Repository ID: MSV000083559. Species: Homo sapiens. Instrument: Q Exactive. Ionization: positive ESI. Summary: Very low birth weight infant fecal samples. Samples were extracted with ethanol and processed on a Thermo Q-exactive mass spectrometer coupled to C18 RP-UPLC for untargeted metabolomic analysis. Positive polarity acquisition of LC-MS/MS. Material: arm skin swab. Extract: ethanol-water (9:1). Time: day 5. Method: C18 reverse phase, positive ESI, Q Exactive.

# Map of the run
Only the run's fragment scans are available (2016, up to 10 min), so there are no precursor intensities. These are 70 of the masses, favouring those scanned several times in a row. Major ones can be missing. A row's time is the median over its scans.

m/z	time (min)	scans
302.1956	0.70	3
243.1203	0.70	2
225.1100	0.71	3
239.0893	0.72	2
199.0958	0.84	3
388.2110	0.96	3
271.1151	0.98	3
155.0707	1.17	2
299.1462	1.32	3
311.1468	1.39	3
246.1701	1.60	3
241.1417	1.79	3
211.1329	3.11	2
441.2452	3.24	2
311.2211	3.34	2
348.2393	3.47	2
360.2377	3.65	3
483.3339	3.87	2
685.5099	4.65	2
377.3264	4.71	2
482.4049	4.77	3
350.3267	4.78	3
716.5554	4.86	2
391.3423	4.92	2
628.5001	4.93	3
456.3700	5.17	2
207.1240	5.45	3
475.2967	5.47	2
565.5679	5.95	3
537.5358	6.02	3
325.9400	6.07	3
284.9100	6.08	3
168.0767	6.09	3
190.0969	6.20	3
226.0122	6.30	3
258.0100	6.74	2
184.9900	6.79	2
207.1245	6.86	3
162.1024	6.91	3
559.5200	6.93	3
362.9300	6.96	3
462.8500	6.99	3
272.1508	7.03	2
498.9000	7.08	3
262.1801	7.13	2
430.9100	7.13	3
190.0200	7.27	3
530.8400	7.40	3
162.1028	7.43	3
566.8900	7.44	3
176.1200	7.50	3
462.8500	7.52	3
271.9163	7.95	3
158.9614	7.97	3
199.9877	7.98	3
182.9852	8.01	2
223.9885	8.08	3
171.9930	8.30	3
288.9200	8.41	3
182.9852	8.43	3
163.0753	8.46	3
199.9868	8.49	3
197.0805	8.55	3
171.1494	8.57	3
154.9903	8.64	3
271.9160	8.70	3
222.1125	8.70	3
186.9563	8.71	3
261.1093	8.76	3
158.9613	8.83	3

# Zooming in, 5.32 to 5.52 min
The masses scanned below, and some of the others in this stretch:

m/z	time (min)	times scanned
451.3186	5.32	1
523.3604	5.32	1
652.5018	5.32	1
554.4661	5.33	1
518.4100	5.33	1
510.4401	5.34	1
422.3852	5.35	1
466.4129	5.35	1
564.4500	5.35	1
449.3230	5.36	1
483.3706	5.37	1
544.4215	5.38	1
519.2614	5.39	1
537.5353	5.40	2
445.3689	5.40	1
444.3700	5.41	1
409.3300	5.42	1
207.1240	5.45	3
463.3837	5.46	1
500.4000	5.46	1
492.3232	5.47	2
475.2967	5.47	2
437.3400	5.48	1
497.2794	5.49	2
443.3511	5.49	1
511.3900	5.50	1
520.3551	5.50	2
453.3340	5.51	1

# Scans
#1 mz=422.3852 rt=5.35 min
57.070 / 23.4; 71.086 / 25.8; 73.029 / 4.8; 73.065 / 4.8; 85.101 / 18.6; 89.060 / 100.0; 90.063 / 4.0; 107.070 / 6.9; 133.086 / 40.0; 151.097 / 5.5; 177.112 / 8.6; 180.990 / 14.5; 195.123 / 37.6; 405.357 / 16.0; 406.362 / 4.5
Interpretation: [M+NH4]+ of C23H48O5; a weak lead is 2-[2-[2-(2-pentadecoxyethoxy)ethoxy]ethoxy]ethanol, CCCCCCCCCCCCCCCOCCOCCOCCOCCO or something close to it. Estimated probability 0.69.
Peak formulas, by exact mass:
- 405.357 C23H49O5+ loss of NH3
- 195.123 C8H19O5+
- 151.097 C6H15O4+
- 107.070 C4H11O3+
- 85.101 C6H13+
- 73.065 C4H9O+
- 73.029 C3H5O2+
- 71.086 C5H11+
- 57.070 C4H9+

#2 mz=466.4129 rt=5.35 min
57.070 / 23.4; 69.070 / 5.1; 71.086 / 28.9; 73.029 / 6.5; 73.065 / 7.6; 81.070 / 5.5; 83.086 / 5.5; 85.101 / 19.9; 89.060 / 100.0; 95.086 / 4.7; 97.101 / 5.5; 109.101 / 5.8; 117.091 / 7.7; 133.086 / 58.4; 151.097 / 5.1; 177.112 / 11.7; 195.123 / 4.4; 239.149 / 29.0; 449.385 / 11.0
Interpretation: [M+NH4]+ of C25H52O6; a weak lead is CCCCCCCCCCCCCCCOCCOCCOCCOCCOCCO or something close to it. Estimated probability 0.55. Class: Organooxygen compounds.
Peak formulas, by exact mass:
- 449.385 C25H53O6+ loss of NH3
- 239.149 C10H23O6+
- 195.123 C8H19O5+
- 151.097 C6H15O4+
- 117.091 C6H13O2+
- 109.101 C8H13+
- 97.101 C7H13+
- 95.086 C7H11+
- 85.101 C6H13+
- 83.086 C6H11+
- 81.070 C6H9+
- 73.065 C4H9O+
- 73.029 C3H5O2+
- 71.086 C5H11+
- 69.070 C5H9+
- 57.070 C4H9+

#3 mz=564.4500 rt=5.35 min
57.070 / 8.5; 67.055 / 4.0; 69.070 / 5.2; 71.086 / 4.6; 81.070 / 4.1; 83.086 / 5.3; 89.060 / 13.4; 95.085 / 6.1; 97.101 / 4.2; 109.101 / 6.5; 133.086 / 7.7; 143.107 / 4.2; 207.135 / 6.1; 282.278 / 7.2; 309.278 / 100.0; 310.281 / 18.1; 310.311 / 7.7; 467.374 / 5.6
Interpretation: [M+NH4]+ of C30H58O8; a weak lead is CCCCCCCCC=CCCCCCCCC(=O)OCCOCCOCCOCCOCCOCCO or something close to it. Estimated probability 0.68.
Peak formulas, by exact mass:
- 467.374 C28H51O5+
- 310.311 C20H40NO+
- 309.278 C20H37O2+
- 282.278 C18H36NO+
- 143.107 C8H15O2+
- 109.101 C8H13+
- 97.101 C7H13+
- 95.085 C7H11+
- 83.086 C6H11+
- 81.070 C6H9+
- 71.086 C5H11+
- 69.070 C5H9+
- 67.055 C5H7+
- 57.070 C4H9+

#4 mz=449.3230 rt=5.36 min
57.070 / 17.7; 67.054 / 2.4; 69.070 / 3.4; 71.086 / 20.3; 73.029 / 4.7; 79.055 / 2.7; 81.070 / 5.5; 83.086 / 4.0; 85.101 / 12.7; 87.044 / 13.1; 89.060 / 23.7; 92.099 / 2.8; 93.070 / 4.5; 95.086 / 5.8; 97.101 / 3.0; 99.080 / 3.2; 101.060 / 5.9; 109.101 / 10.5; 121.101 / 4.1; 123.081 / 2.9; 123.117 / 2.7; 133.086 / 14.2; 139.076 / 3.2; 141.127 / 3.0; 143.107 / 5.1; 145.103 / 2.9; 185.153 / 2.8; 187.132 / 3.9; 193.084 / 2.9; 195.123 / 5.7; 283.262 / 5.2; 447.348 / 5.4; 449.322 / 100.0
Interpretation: Comes out with scan 1, and together they fit one molecule, C23H48O5, as [M+NH4]+ there and [M+2Na-H]+ here. Going by this scan only: Ion formula probably C25H46NaO5+.
Peak formulas, by exact mass:
- 449.322 C25H46NaO5+ (precursor)
- 283.262 C18H35O2+
- 195.123 C8H19O5+
- 193.084 C9H14NaO3+
- 187.132 C10H19O3+
- 185.153 C11H21O2+
- 143.107 C8H15O2+
- 141.127 C9H17O+
- 139.076 C8H11O2+
- 123.117 C9H15+
- 109.101 C8H13+
- 101.060 C5H9O2+
- 99.080 C6H11O+
- 97.101 C7H13+
- 95.086 C7H11+
- 93.070 C7H9+
- 87.044 C4H7O2+
- 85.101 C6H13+
- 83.086 C6H11+
- 81.070 C6H9+
- 79.055 C6H7+
- 73.029 C3H5O2+
- 71.086 C5H11+
- 69.070 C5H9+
- 67.054 C5H7+
- 57.070 C4H9+

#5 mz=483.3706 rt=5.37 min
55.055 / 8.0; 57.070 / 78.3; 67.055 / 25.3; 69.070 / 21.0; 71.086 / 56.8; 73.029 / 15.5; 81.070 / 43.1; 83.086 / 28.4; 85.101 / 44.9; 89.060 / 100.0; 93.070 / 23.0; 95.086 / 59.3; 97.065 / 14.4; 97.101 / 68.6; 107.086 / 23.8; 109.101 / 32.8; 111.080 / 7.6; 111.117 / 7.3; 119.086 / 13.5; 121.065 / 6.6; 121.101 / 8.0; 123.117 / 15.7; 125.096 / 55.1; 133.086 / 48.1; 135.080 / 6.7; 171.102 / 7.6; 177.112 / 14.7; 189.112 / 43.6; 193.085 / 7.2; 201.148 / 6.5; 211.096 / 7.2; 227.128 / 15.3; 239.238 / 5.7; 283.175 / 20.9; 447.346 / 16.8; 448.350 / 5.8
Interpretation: Fragments with one fitting formula: 171.102 C9H15O3+, 123.117 C9H15+, 119.086 C9H11+, 111.117 C8H15+, 109.101 C8H13+, 107.086 C8H11+, 97.101 C7H13+, 95.086 C7H11+, 93.070 C7H9+, 89.060 C4H9O2+, 85.101 C6H13+, 83.086 C6H11+, 81.070 C6H9+, 73.029 C3H5O2+, 71.086 C5H11+, 69.070 C5H9+, 67.055 C5H7+, 57.070 C4H9+, 55.055 C4H7+. Formula candidates: C28H51O6+ 0.24. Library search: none.

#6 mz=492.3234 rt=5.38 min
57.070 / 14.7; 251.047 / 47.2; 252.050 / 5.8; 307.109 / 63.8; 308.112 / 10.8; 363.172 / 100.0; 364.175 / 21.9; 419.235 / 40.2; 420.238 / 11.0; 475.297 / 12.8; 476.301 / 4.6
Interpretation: Tentatively bis(2,4-ditert-butylphenyl) hydrogen phosphate, CC(C)(C)c1ccc(OP(=O)(O)Oc2ccc(C(C)(C)C)cc2C(C)(C)C)c(C(C)(C)C)c1 (C28H43O4P, [M+NH4]+). Estimated probability 0.64.
Chance of each structure for C28H43O4P [M+NH4]+:
- bis(2,4-ditert-butylphenyl) hydrogen phosphate, CC(C)(C)c1ccc(OP(=O)(O)Oc2ccc(C(C)(C)C)cc2C(C)(C)C)c(C(C)(C)C)c1 64%
- bis(2,6-ditert-butylphenyl) hydrogen phosphate, CC(C)(C)c1cccc(C(C)(C)C)c1OP(=O)(O)Oc1c(C(C)(C)C)cccc1C(C)(C)C 4%
- bis(3,5-ditert-butylphenyl) hydrogen phosphate, CC(C)(C)c1cc(OP(=O)(O)Oc2cc(C(C)(C)C)cc(C(C)(C)C)c2)cc(C(C)(C)C)c1 3%
- something else 29%
Peak formulas, by exact mass:
- 475.297 C28H44O4P+ loss of NH3
- 419.235 C24H36O4P+ loss of C4H11N
- 363.172 C20H28O4P+
- 307.109 C16H20O4P+
- 251.047 C12H12O4P+
- 57.070 C4H9+

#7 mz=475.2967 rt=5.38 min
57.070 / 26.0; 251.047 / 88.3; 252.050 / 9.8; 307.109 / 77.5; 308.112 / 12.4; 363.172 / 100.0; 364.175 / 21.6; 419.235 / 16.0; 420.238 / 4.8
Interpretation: Elutes with scan 6, and the two masses fit one molecule, C28H43O4P, as [M+NH4]+ there and [M+H]+ here. The ion is then C28H44O4P+.
Peak formulas, by exact mass:
- 419.235 C24H36O4P+ loss of C4H8
- 363.172 C20H28O4P+
- 307.109 C16H20O4P+
- 251.047 C12H12O4P+
- 57.070 C4H9+

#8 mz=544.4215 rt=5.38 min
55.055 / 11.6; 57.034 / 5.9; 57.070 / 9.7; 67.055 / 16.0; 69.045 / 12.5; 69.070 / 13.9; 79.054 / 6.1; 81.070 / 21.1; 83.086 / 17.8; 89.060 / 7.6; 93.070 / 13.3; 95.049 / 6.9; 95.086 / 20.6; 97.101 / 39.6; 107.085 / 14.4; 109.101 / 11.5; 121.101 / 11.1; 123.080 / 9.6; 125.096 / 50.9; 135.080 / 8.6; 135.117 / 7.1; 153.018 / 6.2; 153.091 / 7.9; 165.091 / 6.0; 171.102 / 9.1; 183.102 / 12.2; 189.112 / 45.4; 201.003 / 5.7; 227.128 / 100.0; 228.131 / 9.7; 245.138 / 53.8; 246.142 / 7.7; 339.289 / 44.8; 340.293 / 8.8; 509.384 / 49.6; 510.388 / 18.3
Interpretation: Ion formula probably C30H58NO7+.
Peak formulas, by exact mass:
- 509.384 C30H53O6+ loss of H2O + NH3
- 339.289 C21H39O3+
- 245.138 C12H21O5+
- 227.128 C12H19O4+
- 189.112 C9H17O4+
- 183.102 C10H15O3+
- 171.102 C9H15O3+
- 165.091 C10H13O2+
- 153.091 C9H13O2+
- 153.018 C7H5O4+
- 135.117 C10H15+
- 135.080 C9H11O+
- 125.096 C8H13O+
- 109.101 C8H13+
- 107.085 C8H11+
- 97.101 C7H13+
- 95.086 C7H11+
- 95.049 C6H7O+
- 93.070 C7H9+
- 83.086 C6H11+
- 81.070 C6H9+
- 79.054 C6H7+
- 69.070 C5H9+
- 67.055 C5H7+
- 57.070 C4H9+
- 57.034 C3H5O+
- 55.055 C4H7+

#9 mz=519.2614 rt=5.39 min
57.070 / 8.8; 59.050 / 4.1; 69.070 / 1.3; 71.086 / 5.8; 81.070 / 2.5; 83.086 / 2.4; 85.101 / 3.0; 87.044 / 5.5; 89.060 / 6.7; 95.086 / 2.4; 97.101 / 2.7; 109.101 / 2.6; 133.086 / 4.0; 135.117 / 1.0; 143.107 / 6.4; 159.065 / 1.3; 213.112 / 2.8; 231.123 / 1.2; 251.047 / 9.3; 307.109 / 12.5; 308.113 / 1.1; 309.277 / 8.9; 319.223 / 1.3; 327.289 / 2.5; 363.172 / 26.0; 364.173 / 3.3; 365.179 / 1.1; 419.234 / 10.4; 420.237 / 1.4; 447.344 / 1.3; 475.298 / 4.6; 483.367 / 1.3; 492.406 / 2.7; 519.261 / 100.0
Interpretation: Elutes with scan 6, and together they fit one molecule, C28H43O4P, as [M+NH4]+ there and [M+2Na-H]+ here. Without that clue: Fragments with one fitting formula: 109.101 C8H13+, 97.101 C7H13+, 95.086 C7H11+, 89.060 C4H9O2+, 87.044 C4H7O2+, 85.101 C6H13+, 83.086 C6H11+, 81.070 C6H9+, 71.086 C5H11+, 59.050 C3H7O+, 57.070 C4H9+. No confident formula. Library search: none.

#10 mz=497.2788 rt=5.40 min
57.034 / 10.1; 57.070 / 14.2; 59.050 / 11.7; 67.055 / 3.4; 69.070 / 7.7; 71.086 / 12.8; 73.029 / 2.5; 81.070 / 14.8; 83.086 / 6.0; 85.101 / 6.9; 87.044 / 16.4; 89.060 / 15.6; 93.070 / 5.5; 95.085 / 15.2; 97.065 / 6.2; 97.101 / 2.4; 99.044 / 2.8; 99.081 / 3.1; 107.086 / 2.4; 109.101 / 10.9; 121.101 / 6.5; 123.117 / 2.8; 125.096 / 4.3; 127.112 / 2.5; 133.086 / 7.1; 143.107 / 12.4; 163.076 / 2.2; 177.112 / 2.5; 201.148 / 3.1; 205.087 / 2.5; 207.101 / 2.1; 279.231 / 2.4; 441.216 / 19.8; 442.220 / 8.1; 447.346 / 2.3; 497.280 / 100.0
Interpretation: Appears at about the same time as scan 6, and together they fit one molecule, C28H43O4P, as [M+NH4]+ there and [M+Na]+ here. The ion is then C28H43NaO4P+.
Peak formulas, by exact mass:
- 497.280 C28H43NaO4P+ (precursor)
- 441.216 C24H35NaO4P+ loss of C4H8
- 127.112 C8H15O+
- 125.096 C8H13O+
- 123.117 C9H15+
- 109.101 C8H13+
- 107.086 C8H11+
- 99.081 C6H11O+
- 97.101 C7H13+
- 97.065 C6H9O+
- 95.085 C7H11+
- 93.070 C7H9+
- 85.101 C6H13+
- 83.086 C6H11+
- 81.070 C6H9+
- 71.086 C5H11+
- 69.070 C5H9+
- 67.055 C5H7+
- 59.050 C3H7O+
- 57.070 C4H9+
- 57.034 C3H5O+

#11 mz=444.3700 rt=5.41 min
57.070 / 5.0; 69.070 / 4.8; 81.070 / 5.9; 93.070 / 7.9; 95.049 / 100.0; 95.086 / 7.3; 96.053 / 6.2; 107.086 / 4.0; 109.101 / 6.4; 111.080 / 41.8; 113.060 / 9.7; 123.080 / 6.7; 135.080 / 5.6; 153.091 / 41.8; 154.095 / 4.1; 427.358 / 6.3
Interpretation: Ion formula probably C25H50NO5+. Estimated probability 0.69.
Peak formulas, by exact mass:
- 153.091 C9H13O2+
- 135.080 C9H11O+
- 113.060 C6H9O2+
- 111.080 C7H11O+
- 109.101 C8H13+
- 107.086 C8H11+
- 95.086 C7H11+
- 95.049 C6H7O+
- 93.070 C7H9+
- 81.070 C6H9+
- 69.070 C5H9+
- 57.070 C4H9+

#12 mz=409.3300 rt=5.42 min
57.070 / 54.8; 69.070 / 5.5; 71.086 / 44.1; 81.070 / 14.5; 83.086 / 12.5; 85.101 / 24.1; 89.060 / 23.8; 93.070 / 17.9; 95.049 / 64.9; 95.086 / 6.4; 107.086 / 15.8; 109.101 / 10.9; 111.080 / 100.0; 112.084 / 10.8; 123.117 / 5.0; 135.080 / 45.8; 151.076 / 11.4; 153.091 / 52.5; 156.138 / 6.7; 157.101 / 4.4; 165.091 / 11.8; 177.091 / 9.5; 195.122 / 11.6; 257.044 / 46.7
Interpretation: C25H45O4+; most likely C25H44O4 as [M+H]+. No structure assigned. Estimated probability 0.75.
Peak formulas, by exact mass:
- 177.091 C11H13O2+
- 165.091 C10H13O2+
- 157.101 C12H13+
- 153.091 C9H13O2+
- 151.076 C9H11O2+
- 135.080 C9H11O+
- 123.117 C9H15+
- 111.080 C7H11O+
- 109.101 C8H13+
- 107.086 C8H11+
- 95.086 C7H11+
- 95.049 C6H7O+
- 93.070 C7H9+
- 85.101 C6H13+
- 83.086 C6H11+
- 81.070 C6H9+
- 71.086 C5H11+
- 69.070 C5H9+
- 57.070 C4H9+

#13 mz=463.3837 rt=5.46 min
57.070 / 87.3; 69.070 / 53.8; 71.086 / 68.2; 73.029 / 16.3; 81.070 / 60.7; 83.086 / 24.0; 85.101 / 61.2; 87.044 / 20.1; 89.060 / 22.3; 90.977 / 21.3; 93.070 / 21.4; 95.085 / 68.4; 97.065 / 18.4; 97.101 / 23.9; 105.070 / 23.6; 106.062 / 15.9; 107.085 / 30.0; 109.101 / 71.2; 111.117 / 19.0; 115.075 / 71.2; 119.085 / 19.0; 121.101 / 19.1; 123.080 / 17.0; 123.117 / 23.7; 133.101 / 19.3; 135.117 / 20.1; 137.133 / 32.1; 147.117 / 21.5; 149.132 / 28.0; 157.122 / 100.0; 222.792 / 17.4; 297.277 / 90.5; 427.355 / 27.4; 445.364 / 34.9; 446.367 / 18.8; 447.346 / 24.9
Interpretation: Fragments with one fitting formula: 149.132 C11H17+, 147.117 C11H15+, 137.133 C10H17+, 135.117 C10H15+, 133.101 C10H13+, 123.117 C9H15+, 119.085 C9H11+, 111.117 C8H15+, 109.101 C8H13+, 107.085 C8H11+, 105.070 C8H9+, 97.101 C7H13+, 95.085 C7H11+, 93.070 C7H9+, 89.060 C4H9O2+, 87.044 C4H7O2+, 85.101 C6H13+, 83.086 C6H11+, 81.070 C6H9+, 73.029 C3H5O2+, 71.086 C5H11+, 69.070 C5H9+, 57.070 C4H9+. No confident formula. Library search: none.

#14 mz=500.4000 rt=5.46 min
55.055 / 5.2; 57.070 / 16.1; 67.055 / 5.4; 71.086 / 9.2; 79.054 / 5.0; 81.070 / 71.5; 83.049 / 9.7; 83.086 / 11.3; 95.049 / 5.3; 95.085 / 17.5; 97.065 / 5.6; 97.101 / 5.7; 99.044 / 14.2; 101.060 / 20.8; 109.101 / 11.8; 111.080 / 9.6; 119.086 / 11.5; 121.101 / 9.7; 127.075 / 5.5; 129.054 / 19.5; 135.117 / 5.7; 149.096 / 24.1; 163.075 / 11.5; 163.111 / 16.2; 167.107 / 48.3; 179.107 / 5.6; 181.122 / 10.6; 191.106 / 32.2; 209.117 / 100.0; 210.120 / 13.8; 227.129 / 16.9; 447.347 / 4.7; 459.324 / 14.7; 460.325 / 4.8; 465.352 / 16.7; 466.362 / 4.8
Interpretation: Fragments with one fitting formula: 135.117 C10H15+, 119.086 C9H11+, 109.101 C8H13+, 97.101 C7H13+, 95.085 C7H11+, 83.086 C6H11+, 81.070 C6H9+, 79.054 C6H7+, 71.086 C5H11+, 67.055 C5H7+, 57.070 C4H9+, 55.055 C4H7+. No confident formula. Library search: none.

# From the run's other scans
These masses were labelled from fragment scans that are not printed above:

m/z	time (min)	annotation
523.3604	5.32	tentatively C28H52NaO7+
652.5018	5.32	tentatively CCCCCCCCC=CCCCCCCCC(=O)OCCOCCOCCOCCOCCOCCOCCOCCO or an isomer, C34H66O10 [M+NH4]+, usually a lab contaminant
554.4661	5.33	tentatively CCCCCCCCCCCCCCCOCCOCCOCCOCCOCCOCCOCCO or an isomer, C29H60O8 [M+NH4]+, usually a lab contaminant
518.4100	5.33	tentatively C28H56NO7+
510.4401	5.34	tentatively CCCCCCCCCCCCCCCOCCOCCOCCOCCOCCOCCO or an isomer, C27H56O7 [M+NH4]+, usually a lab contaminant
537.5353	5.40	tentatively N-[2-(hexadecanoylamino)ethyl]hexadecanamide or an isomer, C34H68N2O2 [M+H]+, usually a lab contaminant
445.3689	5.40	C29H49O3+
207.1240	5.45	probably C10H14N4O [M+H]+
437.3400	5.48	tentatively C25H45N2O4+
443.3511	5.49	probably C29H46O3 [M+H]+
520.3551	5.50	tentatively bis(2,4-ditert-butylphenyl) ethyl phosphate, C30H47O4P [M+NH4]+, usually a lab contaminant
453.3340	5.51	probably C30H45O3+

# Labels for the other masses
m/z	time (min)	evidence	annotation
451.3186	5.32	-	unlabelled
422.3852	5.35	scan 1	tentatively 2-[2-[2-(2-pentadecoxyethoxy)ethoxy]ethoxy]ethanol or an isomer, C23H48O5 [M+NH4]+, usually a lab contaminant
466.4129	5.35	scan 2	tentatively CCCCCCCCCCCCCCCOCCOCCOCCOCCOCCO or an isomer, C25H52O6 [M+NH4]+, usually a lab contaminant
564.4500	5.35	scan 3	tentatively CCCCCCCCC=CCCCCCCCC(=O)OCCOCCOCCOCCOCCOCCO or an isomer, C30H58O8 [M+NH4]+, usually a lab contaminant
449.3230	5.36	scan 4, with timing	tentatively C25H46NaO5+, though it may just be [M+2Na-H]+ of the molecule that gives 422.3852 (C23H48O5), usually a lab contaminant
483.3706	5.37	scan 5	unlabelled
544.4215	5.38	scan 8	tentatively C30H58NO7+
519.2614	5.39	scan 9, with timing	probably [M+2Na-H]+ of the molecule that gives 492.3232 (C28H43O4P), usually a lab contaminant
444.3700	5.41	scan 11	tentatively C25H50NO5+
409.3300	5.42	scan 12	probably C25H44O4 [M+H]+
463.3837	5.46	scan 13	unlabelled
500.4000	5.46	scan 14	unlabelled
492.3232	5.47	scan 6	tentatively bis(2,4-ditert-butylphenyl) hydrogen phosphate, C28H43O4P [M+NH4]+, usually a lab contaminant
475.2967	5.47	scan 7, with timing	probably [M+H]+ of the molecule that gives 492.3232 (C28H43O4P), usually a lab contaminant
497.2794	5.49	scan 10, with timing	probably [M+Na]+ of the molecule that gives 492.3232 (C28H43O4P), usually a lab contaminant
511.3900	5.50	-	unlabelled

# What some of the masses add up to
- At 5.47 min, 4 masses probably come from one molecule, tentatively bis(2,4-ditert-butylphenyl) hydrogen phosphate (C28H43O4P), usually a lab contaminant: 492.3232 [M+NH4]+, 475.2967 [M+H]+, 497.2794 [M+Na]+ and 519.2614 [M+2Na-H]+.